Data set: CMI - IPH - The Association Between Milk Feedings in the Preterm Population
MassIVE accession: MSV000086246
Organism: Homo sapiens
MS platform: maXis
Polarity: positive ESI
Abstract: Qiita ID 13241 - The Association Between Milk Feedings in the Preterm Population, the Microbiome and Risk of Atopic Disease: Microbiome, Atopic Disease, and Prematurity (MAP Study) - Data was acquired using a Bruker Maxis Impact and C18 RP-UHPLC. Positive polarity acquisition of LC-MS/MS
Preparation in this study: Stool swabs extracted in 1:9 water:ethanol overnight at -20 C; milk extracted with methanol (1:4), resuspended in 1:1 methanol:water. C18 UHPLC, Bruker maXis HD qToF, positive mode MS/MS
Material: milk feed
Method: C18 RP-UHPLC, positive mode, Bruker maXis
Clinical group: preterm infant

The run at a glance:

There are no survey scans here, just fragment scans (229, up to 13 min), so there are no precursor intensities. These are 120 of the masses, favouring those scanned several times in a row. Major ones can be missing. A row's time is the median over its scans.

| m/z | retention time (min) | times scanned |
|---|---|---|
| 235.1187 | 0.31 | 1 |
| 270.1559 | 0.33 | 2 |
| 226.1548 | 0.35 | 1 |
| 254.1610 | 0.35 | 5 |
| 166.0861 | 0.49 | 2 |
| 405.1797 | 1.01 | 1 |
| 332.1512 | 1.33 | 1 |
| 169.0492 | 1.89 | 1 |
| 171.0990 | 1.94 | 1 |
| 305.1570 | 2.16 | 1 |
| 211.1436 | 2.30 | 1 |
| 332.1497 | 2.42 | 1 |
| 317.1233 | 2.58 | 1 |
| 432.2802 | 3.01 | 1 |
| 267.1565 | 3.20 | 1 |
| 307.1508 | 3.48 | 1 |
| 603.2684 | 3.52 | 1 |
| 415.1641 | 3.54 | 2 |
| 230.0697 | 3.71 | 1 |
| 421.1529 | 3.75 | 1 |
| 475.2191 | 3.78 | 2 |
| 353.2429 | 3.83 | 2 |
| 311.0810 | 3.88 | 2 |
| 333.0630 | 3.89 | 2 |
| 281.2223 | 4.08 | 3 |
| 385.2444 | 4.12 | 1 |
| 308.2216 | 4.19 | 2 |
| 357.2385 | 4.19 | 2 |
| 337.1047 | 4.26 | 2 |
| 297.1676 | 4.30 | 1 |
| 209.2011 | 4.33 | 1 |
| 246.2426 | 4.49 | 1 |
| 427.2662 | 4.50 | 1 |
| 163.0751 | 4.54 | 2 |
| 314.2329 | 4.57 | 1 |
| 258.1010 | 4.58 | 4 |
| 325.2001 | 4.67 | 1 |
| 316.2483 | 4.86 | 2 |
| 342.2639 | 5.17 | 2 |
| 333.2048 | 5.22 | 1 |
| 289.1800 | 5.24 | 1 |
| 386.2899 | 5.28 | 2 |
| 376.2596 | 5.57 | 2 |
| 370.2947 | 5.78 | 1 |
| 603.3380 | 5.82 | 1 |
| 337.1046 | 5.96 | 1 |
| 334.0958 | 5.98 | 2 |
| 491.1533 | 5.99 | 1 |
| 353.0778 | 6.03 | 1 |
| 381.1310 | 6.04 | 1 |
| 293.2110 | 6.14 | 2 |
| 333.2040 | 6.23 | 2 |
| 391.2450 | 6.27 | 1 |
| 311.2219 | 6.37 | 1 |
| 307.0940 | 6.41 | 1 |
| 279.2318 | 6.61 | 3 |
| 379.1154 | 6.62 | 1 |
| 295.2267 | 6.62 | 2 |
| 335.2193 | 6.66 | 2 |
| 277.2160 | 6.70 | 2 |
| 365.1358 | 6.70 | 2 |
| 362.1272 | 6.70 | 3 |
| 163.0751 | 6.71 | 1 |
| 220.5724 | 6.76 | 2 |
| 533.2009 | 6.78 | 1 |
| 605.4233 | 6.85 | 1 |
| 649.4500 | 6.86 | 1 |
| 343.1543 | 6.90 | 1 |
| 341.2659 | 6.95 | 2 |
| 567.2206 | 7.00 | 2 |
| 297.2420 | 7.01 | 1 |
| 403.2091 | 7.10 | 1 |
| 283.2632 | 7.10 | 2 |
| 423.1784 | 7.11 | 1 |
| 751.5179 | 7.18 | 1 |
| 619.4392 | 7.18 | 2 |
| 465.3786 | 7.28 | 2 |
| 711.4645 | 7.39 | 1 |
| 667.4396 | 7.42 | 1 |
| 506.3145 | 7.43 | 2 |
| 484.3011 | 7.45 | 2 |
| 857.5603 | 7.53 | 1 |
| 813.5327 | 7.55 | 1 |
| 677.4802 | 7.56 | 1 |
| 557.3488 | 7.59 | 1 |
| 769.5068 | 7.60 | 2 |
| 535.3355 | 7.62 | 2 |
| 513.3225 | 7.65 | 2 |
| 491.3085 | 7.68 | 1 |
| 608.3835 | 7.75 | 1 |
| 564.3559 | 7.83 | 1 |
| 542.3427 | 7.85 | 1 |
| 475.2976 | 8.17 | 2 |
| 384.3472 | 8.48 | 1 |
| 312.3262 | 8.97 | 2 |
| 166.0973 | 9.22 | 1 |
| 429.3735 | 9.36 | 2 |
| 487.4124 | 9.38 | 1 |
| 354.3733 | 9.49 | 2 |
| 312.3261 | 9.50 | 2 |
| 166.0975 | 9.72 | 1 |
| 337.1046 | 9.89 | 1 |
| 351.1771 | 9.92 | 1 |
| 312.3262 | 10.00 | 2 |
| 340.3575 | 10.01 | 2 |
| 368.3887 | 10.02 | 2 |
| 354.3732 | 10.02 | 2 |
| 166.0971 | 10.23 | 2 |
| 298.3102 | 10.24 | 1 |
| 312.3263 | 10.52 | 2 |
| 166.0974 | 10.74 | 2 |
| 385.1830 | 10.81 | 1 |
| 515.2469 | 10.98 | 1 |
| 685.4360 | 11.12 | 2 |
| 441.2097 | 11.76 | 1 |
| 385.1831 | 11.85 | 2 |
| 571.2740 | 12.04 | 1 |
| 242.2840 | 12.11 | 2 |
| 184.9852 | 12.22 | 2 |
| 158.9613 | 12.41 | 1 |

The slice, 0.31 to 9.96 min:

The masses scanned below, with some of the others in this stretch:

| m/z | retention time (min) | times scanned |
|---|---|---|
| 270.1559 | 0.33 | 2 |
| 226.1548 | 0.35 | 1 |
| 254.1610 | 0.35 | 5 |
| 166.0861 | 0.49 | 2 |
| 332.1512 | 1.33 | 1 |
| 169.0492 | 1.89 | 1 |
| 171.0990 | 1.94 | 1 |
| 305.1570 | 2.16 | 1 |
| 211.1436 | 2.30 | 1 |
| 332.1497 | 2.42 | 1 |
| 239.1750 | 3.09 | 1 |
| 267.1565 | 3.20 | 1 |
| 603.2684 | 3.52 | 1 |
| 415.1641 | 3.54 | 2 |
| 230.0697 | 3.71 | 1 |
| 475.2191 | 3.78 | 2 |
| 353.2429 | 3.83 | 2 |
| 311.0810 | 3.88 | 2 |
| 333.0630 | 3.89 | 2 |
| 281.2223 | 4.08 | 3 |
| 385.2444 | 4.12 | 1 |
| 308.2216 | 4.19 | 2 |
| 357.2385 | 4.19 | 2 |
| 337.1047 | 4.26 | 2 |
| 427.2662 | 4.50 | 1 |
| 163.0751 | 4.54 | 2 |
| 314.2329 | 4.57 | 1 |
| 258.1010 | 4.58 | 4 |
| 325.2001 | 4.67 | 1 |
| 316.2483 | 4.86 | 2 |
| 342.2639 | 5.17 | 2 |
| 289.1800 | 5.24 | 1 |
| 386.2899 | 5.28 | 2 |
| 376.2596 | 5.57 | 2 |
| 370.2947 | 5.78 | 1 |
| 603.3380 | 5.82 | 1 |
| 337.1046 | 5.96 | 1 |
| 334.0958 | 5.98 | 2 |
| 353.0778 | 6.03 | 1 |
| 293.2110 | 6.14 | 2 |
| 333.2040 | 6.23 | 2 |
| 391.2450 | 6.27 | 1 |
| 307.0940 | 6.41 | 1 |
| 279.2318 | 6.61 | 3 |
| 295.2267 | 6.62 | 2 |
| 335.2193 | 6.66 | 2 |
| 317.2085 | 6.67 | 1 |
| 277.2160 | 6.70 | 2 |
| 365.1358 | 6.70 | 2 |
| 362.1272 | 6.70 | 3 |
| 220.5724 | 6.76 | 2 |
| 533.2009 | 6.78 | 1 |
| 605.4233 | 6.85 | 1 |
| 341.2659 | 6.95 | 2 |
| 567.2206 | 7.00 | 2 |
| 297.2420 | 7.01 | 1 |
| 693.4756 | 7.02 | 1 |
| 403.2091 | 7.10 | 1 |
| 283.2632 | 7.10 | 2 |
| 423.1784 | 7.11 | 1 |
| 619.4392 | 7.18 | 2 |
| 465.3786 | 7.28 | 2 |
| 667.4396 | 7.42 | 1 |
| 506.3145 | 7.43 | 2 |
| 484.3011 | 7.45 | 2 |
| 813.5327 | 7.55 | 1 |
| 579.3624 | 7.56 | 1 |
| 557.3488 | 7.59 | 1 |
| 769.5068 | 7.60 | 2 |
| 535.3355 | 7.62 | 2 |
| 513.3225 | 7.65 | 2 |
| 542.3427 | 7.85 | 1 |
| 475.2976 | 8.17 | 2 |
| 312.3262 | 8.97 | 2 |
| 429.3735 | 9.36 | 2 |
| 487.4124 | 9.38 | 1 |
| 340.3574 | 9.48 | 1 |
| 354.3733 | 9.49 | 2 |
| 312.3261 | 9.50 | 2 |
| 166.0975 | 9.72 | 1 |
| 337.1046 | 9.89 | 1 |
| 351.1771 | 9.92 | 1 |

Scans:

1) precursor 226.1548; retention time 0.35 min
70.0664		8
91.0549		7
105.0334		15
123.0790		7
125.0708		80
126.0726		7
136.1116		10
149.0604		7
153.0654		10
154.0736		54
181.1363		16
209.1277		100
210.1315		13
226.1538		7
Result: C11H20N3O2+; most likely C11H19N3O2 as [M+H]+. No structure assigned. Likely class: Carboxylic acids and derivatives.
Peak formulas, by exact mass: 91.0549: C7H7+ | 105.0334: C7H5O+ | 125.0708: C6H9N2O+ | 136.1116: C9H14N+ (loss of C2H6N2O2) | 153.0654: C7H9N2O2+ (loss of C4H11N) | 154.0736: C7H10N2O2+• | 209.1277: C11H17N2O2+ (loss of NH3) | 226.1538: C11H20N3O2+ (precursor)

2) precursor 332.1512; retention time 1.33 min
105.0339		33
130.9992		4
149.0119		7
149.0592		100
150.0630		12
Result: Likely Diethylene glycol dibenzoate, O=C(OCCOCCOC(=O)c1ccccc1)c1ccccc1 or a close isomer (C18H18O5, [M+NH4]+). Likely class: Benzene and substituted derivatives.
Peak formulas, by exact mass: 105.0339: C7H5O+ | 149.0592: C9H9O2+
Structure candidates for C18H18O5 [M+NH4]+, most likely first: Diethylene glycol dibenzoate, O=C(OCCOCCOC(=O)c1ccccc1)c1ccccc1 0.49 | something else 0.51

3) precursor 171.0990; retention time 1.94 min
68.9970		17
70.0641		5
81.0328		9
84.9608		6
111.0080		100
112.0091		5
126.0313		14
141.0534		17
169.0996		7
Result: No confident formula. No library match.

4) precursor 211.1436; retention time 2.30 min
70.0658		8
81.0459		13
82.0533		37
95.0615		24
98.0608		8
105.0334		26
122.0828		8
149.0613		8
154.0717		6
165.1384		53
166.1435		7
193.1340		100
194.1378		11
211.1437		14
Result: C11H19N2O2+; most likely C11H18N2O2 as [M+H]+. No structure assigned. Likely class: Fatty Acyls.
Peak formulas, by exact mass: 70.0658: C4H8N+ | 98.0608: C5H8NO+ | 105.0334: C7H5O+ | 165.1384: C10H17N2+ (loss of CH2O2) | 193.1340: C11H17N2O+ (loss of H2O) | 211.1437: C11H19N2O2+ (precursor)
Structure candidates for C11H18N2O2 [M+H]+, most likely first: 8-(1H-imidazol-5-yl)octanoic acid, O=C(O)CCCCCCCc1cnc[nH]1 0.44 | something else 0.56

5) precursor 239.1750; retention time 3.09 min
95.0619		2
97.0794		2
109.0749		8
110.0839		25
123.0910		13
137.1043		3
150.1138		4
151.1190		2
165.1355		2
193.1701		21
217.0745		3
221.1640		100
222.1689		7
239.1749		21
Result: C13H23N2O2+; most likely C13H22N2O2 as [M+H]+. No structure assigned.
Peak formulas, by exact mass: 109.0749: C6H9N2+ | 193.1701: C12H21N2+ (loss of CH2O2) | 221.1640: C13H21N2O+ (loss of H2O) | 239.1749: C13H23N2O2+ (precursor)

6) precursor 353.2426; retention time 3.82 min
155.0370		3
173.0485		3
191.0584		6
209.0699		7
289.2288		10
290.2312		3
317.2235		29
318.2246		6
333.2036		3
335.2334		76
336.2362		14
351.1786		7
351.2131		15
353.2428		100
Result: C19H33N2O4+; most likely C19H32N2O4 as [M+H]+. No structure assigned. Likely class: Fatty Acyls.
Peak formulas, by exact mass: 289.2288: C18H29N2O+ (loss of CH2O2 + H2O) | 317.2235: C19H29N2O2+ (loss of 2 H2O) | 335.2334: C19H31N2O3+ (loss of H2O) | 353.2428: C19H33N2O4+ (precursor)

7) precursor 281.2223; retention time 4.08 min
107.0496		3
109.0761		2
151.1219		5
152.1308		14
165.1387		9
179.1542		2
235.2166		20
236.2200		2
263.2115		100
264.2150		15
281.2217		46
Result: C16H29N2O2+; most likely C16H28N2O2 as [M+H]+. No structure assigned.
Peak formulas, by exact mass: 151.1219: C9H15N2+ | 165.1387: C10H17N2+ | 235.2166: C15H27N2+ (loss of CH2O2) | 263.2115: C16H27N2O+ (loss of H2O) | 281.2217: C16H29N2O2+ (precursor)

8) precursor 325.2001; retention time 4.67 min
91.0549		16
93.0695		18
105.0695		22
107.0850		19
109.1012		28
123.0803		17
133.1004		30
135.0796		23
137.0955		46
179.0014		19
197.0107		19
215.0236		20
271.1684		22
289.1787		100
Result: Ion formula probably C18H29O5+.
Peak formulas, by exact mass: 91.0549: C7H7+ | 93.0695: C7H9+ | 105.0695: C8H9+ | 107.0850: C8H11+ | 109.1012: C8H13+ | 133.1004: C10H13+ | 135.0796: C9H11O+ | 137.0955: C9H13O+ | 271.1684: C18H23O2+ (loss of 3 H2O) | 289.1787: C18H25O3+ (loss of 2 H2O)

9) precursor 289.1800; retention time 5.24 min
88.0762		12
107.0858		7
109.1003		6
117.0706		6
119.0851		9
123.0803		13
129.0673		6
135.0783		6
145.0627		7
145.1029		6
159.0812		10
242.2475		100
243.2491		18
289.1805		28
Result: C18H25O3+; most likely C18H24O3 as [M+H]+. No structure assigned. Much of the strong signal is not assigned to this ion.

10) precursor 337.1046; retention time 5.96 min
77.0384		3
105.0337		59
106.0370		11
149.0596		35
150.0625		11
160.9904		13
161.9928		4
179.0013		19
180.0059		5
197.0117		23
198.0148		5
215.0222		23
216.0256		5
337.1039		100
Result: Likely Diethylene glycol dibenzoate, O=C(OCCOCCOC(=O)c1ccccc1)c1ccccc1 (C18H18O5, [M+Na]+).

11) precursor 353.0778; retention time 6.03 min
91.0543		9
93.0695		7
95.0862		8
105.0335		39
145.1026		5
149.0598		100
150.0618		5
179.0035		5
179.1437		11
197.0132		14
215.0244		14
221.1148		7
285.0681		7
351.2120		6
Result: Elutes with scan 10, and together they fit one molecule, C18H18O5, as [M+Na]+ there and [M+K]+ here. Likely Diethylene glycol dibenzoate, O=C(OCCOCCOC(=O)c1ccccc1)c1ccccc1 (C18H18O5, [M+K]+). Likely class: Benzene and substituted derivatives.
Peak formulas, by exact mass: 91.0543: C7H7+ | 93.0695: C7H9+ | 95.0862: C7H11+ | 105.0335: C7H5O+ benzoyl | 149.0598: C9H9O2+ (*CCOC(=O)c1ccccc1) | 215.0244: C14H8K+
Structure candidates for C18H18O5 [M+K]+, most likely first: Diethylene glycol dibenzoate, O=C(OCCOCCOC(=O)c1ccccc1)c1ccccc1 0.83 | something else 0.17

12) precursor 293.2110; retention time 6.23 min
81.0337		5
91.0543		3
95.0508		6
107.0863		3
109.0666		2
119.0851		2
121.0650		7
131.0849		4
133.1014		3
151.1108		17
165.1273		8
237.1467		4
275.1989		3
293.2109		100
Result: Composition C18H29O3+; not identified further.
Peak formulas, by exact mass: 81.0337: C5H5O+ | 91.0543: C7H7+ | 107.0863: C8H11+ | 119.0851: C9H11+ | 121.0650: C8H9O+ | 131.0849: C10H11+ | 133.1014: C10H13+ | 151.1108: C10H15O+ | 165.1273: C11H17O+ | 275.1989: C18H27O2+ (loss of H2O) | 293.2109: C18H29O3+ (precursor)

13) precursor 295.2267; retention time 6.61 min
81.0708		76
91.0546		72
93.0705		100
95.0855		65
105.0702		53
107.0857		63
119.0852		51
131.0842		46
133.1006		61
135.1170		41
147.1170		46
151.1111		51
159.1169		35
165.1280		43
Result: Composition C18H31O3+; not identified further.
Peak formulas, by exact mass: 81.0708: C6H9+ | 91.0546: C7H7+ | 93.0705: C7H9+ | 95.0855: C7H11+ | 105.0702: C8H9+ | 107.0857: C8H11+ | 119.0852: C9H11+ | 133.1006: C10H13+ | 135.1170: C10H15+ | 147.1170: C11H15+ | 151.1111: C10H15O+ | 159.1169: C12H15+ | 165.1280: C11H17O+

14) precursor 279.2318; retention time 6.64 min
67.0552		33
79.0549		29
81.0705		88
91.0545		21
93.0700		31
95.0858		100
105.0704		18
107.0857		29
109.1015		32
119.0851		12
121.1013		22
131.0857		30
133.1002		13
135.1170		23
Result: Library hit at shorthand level: FA 18:3 | C18H30O2 | [M+H]+.
Peak formulas, by exact mass: 67.0552: C5H7+ | 79.0549: C6H7+ | 81.0705: C6H9+ | 91.0545: C7H7+ | 93.0700: C7H9+ | 95.0858: C7H11+ | 105.0704: C8H9+ | 107.0857: C8H11+ | 109.1015: C8H13+ | 119.0851: C9H11+ | 121.1013: C9H13+ | 131.0857: C10H11+ | 133.1002: C10H13+ | 135.1170: C10H15+

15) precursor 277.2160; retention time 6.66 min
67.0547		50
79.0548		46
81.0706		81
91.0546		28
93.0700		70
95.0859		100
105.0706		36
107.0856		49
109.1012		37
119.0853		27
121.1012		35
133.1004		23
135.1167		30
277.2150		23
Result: Composition C18H29O2+; not identified further.
Peak formulas, by exact mass: 67.0547: C5H7+ | 79.0548: C6H7+ | 81.0706: C6H9+ | 91.0546: C7H7+ | 93.0700: C7H9+ | 95.0859: C7H11+ | 105.0706: C8H9+ | 107.0856: C8H11+ | 109.1012: C8H13+ | 119.0853: C9H11+ | 121.1012: C9H13+ | 133.1004: C10H13+ | 135.1167: C10H15+ | 277.2150: C18H29O2+ (precursor)

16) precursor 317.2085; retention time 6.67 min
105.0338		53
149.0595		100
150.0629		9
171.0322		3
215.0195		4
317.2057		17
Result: Composition C18H30NaO3+; not identified further. Another ion of the same compound would help confirm this.
Peak formulas, by exact mass: 105.0338: C7H5O+ | 149.0595: C9H9O2+ | 317.2057: C18H30NaO3+ (precursor)

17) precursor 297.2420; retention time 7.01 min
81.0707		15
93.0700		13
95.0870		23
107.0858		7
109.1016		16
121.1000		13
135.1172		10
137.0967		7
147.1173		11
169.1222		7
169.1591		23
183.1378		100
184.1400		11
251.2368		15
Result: Composition C18H33O3+; not identified further.
Peak formulas, by exact mass: 81.0707: C6H9+ | 93.0700: C7H9+ | 107.0858: C8H11+ | 109.1016: C8H13+ | 135.1172: C10H15+ | 137.0967: C9H13O+ | 147.1173: C11H15+ | 169.1222: C10H17O2+ | 169.1591: C11H21O+ | 183.1378: C11H19O2+ | 251.2368: C17H31O+ (loss of CH2O2)

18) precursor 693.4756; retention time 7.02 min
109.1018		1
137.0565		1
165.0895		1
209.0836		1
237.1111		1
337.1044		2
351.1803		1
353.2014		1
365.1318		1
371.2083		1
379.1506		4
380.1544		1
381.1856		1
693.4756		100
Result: By mass alone: 109.1018 C8H13+. No confident formula. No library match.

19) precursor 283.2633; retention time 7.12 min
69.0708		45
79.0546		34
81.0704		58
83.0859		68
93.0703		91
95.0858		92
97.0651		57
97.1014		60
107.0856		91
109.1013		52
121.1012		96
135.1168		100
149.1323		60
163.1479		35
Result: Composition C18H35O2+; not identified further.
Peak formulas, by exact mass: 69.0708: C5H9+ | 79.0546: C6H7+ | 81.0704: C6H9+ | 83.0859: C6H11+ | 93.0703: C7H9+ | 95.0858: C7H11+ | 97.0651: C6H9O+ | 97.1014: C7H13+ | 107.0856: C8H11+ | 109.1013: C8H13+ | 121.1012: C9H13+ | 135.1168: C10H15+ | 149.1323: C11H17+

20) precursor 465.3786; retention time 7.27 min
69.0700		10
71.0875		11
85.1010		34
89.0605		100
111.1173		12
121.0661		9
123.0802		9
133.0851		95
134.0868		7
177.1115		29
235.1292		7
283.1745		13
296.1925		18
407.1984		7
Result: C25H53O7+; most likely C25H52O7 as [M+H]+. No structure assigned. Likely class: Organooxygen compounds.
Peak formulas, by exact mass: 69.0700: C5H9+ | 85.1010: C6H13+ | 111.1173: C8H15+ | 283.1745: C12H27O7+
Structure candidates for C25H52O7 [M+H]+, most likely first: CCCCCCCCCCCCCOCCOCCOCCOCCOCCOCCO 0.42 | CC(C)CCCCCCCCCCOCCOCCOCCOCCOCCOCCO 0.05 | something else 0.53

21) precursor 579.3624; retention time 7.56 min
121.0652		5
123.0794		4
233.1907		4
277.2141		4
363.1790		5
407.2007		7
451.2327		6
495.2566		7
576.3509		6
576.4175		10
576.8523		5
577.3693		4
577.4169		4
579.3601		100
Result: By mass alone: 121.0652 C8H9O+. No confident formula. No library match.

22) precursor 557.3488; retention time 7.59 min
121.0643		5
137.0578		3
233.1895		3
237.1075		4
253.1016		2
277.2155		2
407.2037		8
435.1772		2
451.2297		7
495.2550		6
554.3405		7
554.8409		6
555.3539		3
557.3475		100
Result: No confident formula. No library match.

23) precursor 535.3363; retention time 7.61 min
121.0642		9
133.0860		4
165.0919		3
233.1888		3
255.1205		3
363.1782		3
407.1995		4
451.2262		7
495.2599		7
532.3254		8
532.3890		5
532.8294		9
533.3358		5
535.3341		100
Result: By mass alone: 165.0919 C10H13O2+. No confident formula. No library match.

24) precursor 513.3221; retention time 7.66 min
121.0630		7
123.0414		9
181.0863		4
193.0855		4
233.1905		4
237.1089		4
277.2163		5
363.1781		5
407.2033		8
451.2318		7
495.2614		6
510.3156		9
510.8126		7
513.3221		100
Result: No confident formula. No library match.

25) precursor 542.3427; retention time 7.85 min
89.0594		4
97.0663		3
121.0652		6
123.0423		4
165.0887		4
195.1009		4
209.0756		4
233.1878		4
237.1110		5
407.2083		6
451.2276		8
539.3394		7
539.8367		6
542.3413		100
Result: By mass alone: 121.0652 C8H9O+, 89.0594 C4H9O2+. No confident formula. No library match.

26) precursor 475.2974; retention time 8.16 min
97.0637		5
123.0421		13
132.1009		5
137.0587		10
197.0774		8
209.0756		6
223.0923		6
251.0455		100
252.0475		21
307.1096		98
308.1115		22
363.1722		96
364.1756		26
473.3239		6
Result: C28H44O4P+; most likely C28H43O4P as [M+H]+. No structure assigned. Likely class: Organic phosphoric acids and derivatives.
Peak formulas, by exact mass: 97.0637: C6H9O+ | 251.0455: C12H12O4P+ | 307.1096: C16H20O4P+ | 363.1722: C20H28O4P+

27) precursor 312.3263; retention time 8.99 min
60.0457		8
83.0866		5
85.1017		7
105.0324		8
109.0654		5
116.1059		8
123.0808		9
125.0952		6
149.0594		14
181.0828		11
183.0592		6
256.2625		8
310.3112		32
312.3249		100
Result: Ion formula probably C20H42NO+.

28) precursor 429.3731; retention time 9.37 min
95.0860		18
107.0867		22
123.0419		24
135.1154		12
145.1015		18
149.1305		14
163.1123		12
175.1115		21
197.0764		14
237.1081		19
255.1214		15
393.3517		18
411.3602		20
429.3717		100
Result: Composition C29H49O2+; not identified further.

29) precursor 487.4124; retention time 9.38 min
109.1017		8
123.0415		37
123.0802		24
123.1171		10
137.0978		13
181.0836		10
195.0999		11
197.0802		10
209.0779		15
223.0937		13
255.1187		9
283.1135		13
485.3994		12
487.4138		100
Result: By mass alone: 123.1171 C9H15+, 109.1017 C8H13+. No confident formula. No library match.

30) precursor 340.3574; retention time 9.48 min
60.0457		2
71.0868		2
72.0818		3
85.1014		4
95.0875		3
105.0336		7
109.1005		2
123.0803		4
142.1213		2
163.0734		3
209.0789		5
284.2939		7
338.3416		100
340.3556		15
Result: Composition C22H46NO+; not identified further.

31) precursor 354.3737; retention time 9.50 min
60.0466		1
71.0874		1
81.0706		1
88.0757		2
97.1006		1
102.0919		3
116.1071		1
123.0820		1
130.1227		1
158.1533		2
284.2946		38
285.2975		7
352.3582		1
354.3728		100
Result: C23H48NO+; most likely C23H47NO as [M+H]+. No structure assigned.
Peak formulas, by exact mass: 88.0757: C4H10NO+ | 102.0919: C5H12NO+ | 158.1533: C9H20NO+ | 284.2946: C18H38NO+ (loss of C5H10) | 354.3728: C23H48NO+ (precursor)

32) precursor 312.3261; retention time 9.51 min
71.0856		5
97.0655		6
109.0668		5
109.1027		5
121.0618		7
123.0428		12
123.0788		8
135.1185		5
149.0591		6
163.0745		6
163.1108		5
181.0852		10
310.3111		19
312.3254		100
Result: Ion formula probably C20H42NO+. A better scan would help confirm this.

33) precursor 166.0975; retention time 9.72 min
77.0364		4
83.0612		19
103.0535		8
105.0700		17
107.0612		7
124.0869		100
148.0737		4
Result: Ion formula probably C8H12N3O+.
Peak formulas, by exact mass: 83.0612: C4H7N2+ (loss of C4H5NO) | 107.0612: C6H7N2+ (loss of C2H5NO) | 124.0869: C6H10N3+ (loss of C2H2O)

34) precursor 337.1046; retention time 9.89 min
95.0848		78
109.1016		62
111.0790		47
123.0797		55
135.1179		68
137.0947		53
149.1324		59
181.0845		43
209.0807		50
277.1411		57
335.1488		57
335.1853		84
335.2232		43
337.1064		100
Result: Ion formula probably C18H18NaO5+.

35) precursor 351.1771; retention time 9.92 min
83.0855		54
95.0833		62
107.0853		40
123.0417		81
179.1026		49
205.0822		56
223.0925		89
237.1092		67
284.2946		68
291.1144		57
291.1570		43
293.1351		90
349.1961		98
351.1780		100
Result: Ion formula probably C17H28NaO6+. The call may need more than this one scan.
Peak formulas, by exact mass: 83.0855: C6H11+ | 107.0853: C8H11+ | 123.0417: C5H8NaO2+ | 205.0822: C10H14NaO3+ | 237.1092: C11H18NaO4+ | 291.1570: C15H24NaO4+ (loss of C2H4O2) | 293.1351: C14H22NaO5+ (loss of C3H6O) | 351.1780: C17H28NaO6+ (precursor)

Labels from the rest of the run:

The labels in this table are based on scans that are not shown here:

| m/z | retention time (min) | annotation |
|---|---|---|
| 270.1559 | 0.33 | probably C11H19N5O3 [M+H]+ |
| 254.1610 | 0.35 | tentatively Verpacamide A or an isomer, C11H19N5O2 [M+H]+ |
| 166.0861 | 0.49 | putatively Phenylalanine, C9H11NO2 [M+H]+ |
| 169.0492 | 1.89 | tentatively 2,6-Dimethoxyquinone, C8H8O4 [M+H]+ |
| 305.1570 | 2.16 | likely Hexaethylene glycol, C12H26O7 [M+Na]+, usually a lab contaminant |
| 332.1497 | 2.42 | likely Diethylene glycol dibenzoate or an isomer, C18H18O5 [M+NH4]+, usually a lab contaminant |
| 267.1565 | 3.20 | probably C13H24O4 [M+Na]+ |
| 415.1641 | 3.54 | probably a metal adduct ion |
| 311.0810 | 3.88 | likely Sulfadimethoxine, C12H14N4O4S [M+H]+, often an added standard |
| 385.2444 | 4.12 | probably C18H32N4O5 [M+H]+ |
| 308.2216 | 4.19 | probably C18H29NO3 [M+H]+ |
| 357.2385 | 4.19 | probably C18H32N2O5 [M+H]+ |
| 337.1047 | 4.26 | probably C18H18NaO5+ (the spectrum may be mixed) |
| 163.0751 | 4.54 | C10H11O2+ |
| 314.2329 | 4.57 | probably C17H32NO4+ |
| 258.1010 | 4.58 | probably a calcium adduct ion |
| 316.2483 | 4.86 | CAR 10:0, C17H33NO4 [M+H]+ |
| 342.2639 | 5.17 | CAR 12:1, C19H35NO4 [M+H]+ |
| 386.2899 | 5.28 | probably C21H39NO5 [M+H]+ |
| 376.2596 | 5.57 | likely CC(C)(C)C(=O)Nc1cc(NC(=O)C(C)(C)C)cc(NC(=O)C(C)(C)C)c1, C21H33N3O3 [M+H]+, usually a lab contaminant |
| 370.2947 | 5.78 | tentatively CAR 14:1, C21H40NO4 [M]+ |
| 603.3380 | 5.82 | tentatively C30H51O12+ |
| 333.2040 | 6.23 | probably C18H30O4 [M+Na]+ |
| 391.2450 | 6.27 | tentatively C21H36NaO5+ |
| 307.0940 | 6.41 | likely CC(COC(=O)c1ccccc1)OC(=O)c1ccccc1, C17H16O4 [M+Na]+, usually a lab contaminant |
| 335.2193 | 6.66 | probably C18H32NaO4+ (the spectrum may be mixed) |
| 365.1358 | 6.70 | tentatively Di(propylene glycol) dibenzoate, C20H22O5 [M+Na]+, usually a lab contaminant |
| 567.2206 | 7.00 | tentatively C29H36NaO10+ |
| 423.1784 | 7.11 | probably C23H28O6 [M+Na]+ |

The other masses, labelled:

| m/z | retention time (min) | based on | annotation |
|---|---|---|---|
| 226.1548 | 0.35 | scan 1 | probably C11H19N3O2 [M+H]+ |
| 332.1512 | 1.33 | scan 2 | likely Diethylene glycol dibenzoate or an isomer, C18H18O5 [M+NH4]+, usually a lab contaminant |
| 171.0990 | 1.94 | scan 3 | unlabelled |
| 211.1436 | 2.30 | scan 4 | probably C11H18N2O2 [M+H]+ |
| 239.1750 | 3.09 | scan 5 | probably C13H22N2O2 [M+H]+ |
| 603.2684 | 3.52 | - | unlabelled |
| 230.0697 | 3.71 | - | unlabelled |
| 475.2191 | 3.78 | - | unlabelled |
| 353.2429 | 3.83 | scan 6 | probably C19H32N2O4 [M+H]+ |
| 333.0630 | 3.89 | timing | probably [M+Na]+ of the molecule that gives 311.0810 (likely Sulfadimethoxine), often an added standard |
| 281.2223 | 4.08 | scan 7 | probably C16H28N2O2 [M+H]+ |
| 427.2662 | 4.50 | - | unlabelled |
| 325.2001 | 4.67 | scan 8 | tentatively C18H29O5+ |
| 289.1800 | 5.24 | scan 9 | probably C18H24O3 [M+H]+ (the spectrum may be mixed) |
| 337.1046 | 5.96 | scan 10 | likely Diethylene glycol dibenzoate, C18H18O5 [M+Na]+, usually a lab contaminant |
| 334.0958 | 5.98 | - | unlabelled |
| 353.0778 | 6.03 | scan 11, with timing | probably [M+K]+ of the molecule that gives 337.1046 (likely Diethylene glycol dibenzoate), usually a lab contaminant |
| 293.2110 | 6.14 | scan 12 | C18H29O3+ |
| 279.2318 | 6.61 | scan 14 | putatively FA 18:3, C18H30O2 [M+H]+ |
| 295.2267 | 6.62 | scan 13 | C18H31O3+ |
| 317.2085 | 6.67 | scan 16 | probably C18H30NaO3+ |
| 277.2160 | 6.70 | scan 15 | C18H29O2+ |
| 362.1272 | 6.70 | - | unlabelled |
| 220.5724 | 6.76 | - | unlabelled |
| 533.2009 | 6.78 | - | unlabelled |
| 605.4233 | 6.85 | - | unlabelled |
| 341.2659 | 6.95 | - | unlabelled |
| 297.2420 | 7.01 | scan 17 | C18H33O3+ |
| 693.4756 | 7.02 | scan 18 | unlabelled |
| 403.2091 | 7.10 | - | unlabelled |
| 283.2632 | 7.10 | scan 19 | C18H35O2+ |
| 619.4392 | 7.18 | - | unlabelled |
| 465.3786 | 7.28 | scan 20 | probably C25H52O7 [M+H]+ |
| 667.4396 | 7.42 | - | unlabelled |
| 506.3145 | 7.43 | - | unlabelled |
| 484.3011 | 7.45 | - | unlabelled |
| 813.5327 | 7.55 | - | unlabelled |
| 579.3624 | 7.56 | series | likely an ethoxylated polymer, one of a series 44.026 Da apart in neutral mass |
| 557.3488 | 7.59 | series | likely an ethoxylated polymer, one of a series 44.026 Da apart in neutral mass |
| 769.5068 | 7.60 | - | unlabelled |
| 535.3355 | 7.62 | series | likely an ethoxylated polymer, one of a series 44.026 Da apart in neutral mass |
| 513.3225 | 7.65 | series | likely an ethoxylated polymer, one of a series 44.026 Da apart in neutral mass |
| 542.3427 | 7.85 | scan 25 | unlabelled |
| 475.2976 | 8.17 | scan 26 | probably C28H43O4P [M+H]+ |
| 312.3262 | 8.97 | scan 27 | tentatively C20H42NO+ |
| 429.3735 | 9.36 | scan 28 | probably C29H49O2+ |
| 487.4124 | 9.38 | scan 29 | unlabelled |
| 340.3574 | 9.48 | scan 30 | probably C22H46NO+ |
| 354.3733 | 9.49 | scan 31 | probably C23H47NO [M+H]+ |
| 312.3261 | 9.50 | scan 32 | tentatively C20H42NO+ |
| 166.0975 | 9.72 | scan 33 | tentatively C8H12N3O+ |
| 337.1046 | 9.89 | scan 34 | tentatively C18H18NaO5+ |
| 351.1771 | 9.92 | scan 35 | tentatively C17H28NaO6+ |

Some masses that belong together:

- At 3.88 min, 2 masses probably come from one molecule, likely Sulfadimethoxine (C12H14N4O4S), often an added standard: 311.0810 [M+H]+ and 333.0630 [M+Na]+.
- At 5.96 min, 2 masses probably come from one molecule, likely Diethylene glycol dibenzoate (C18H18O5), usually a lab contaminant: 337.1046 [M+Na]+ and 353.0778 [M+K]+.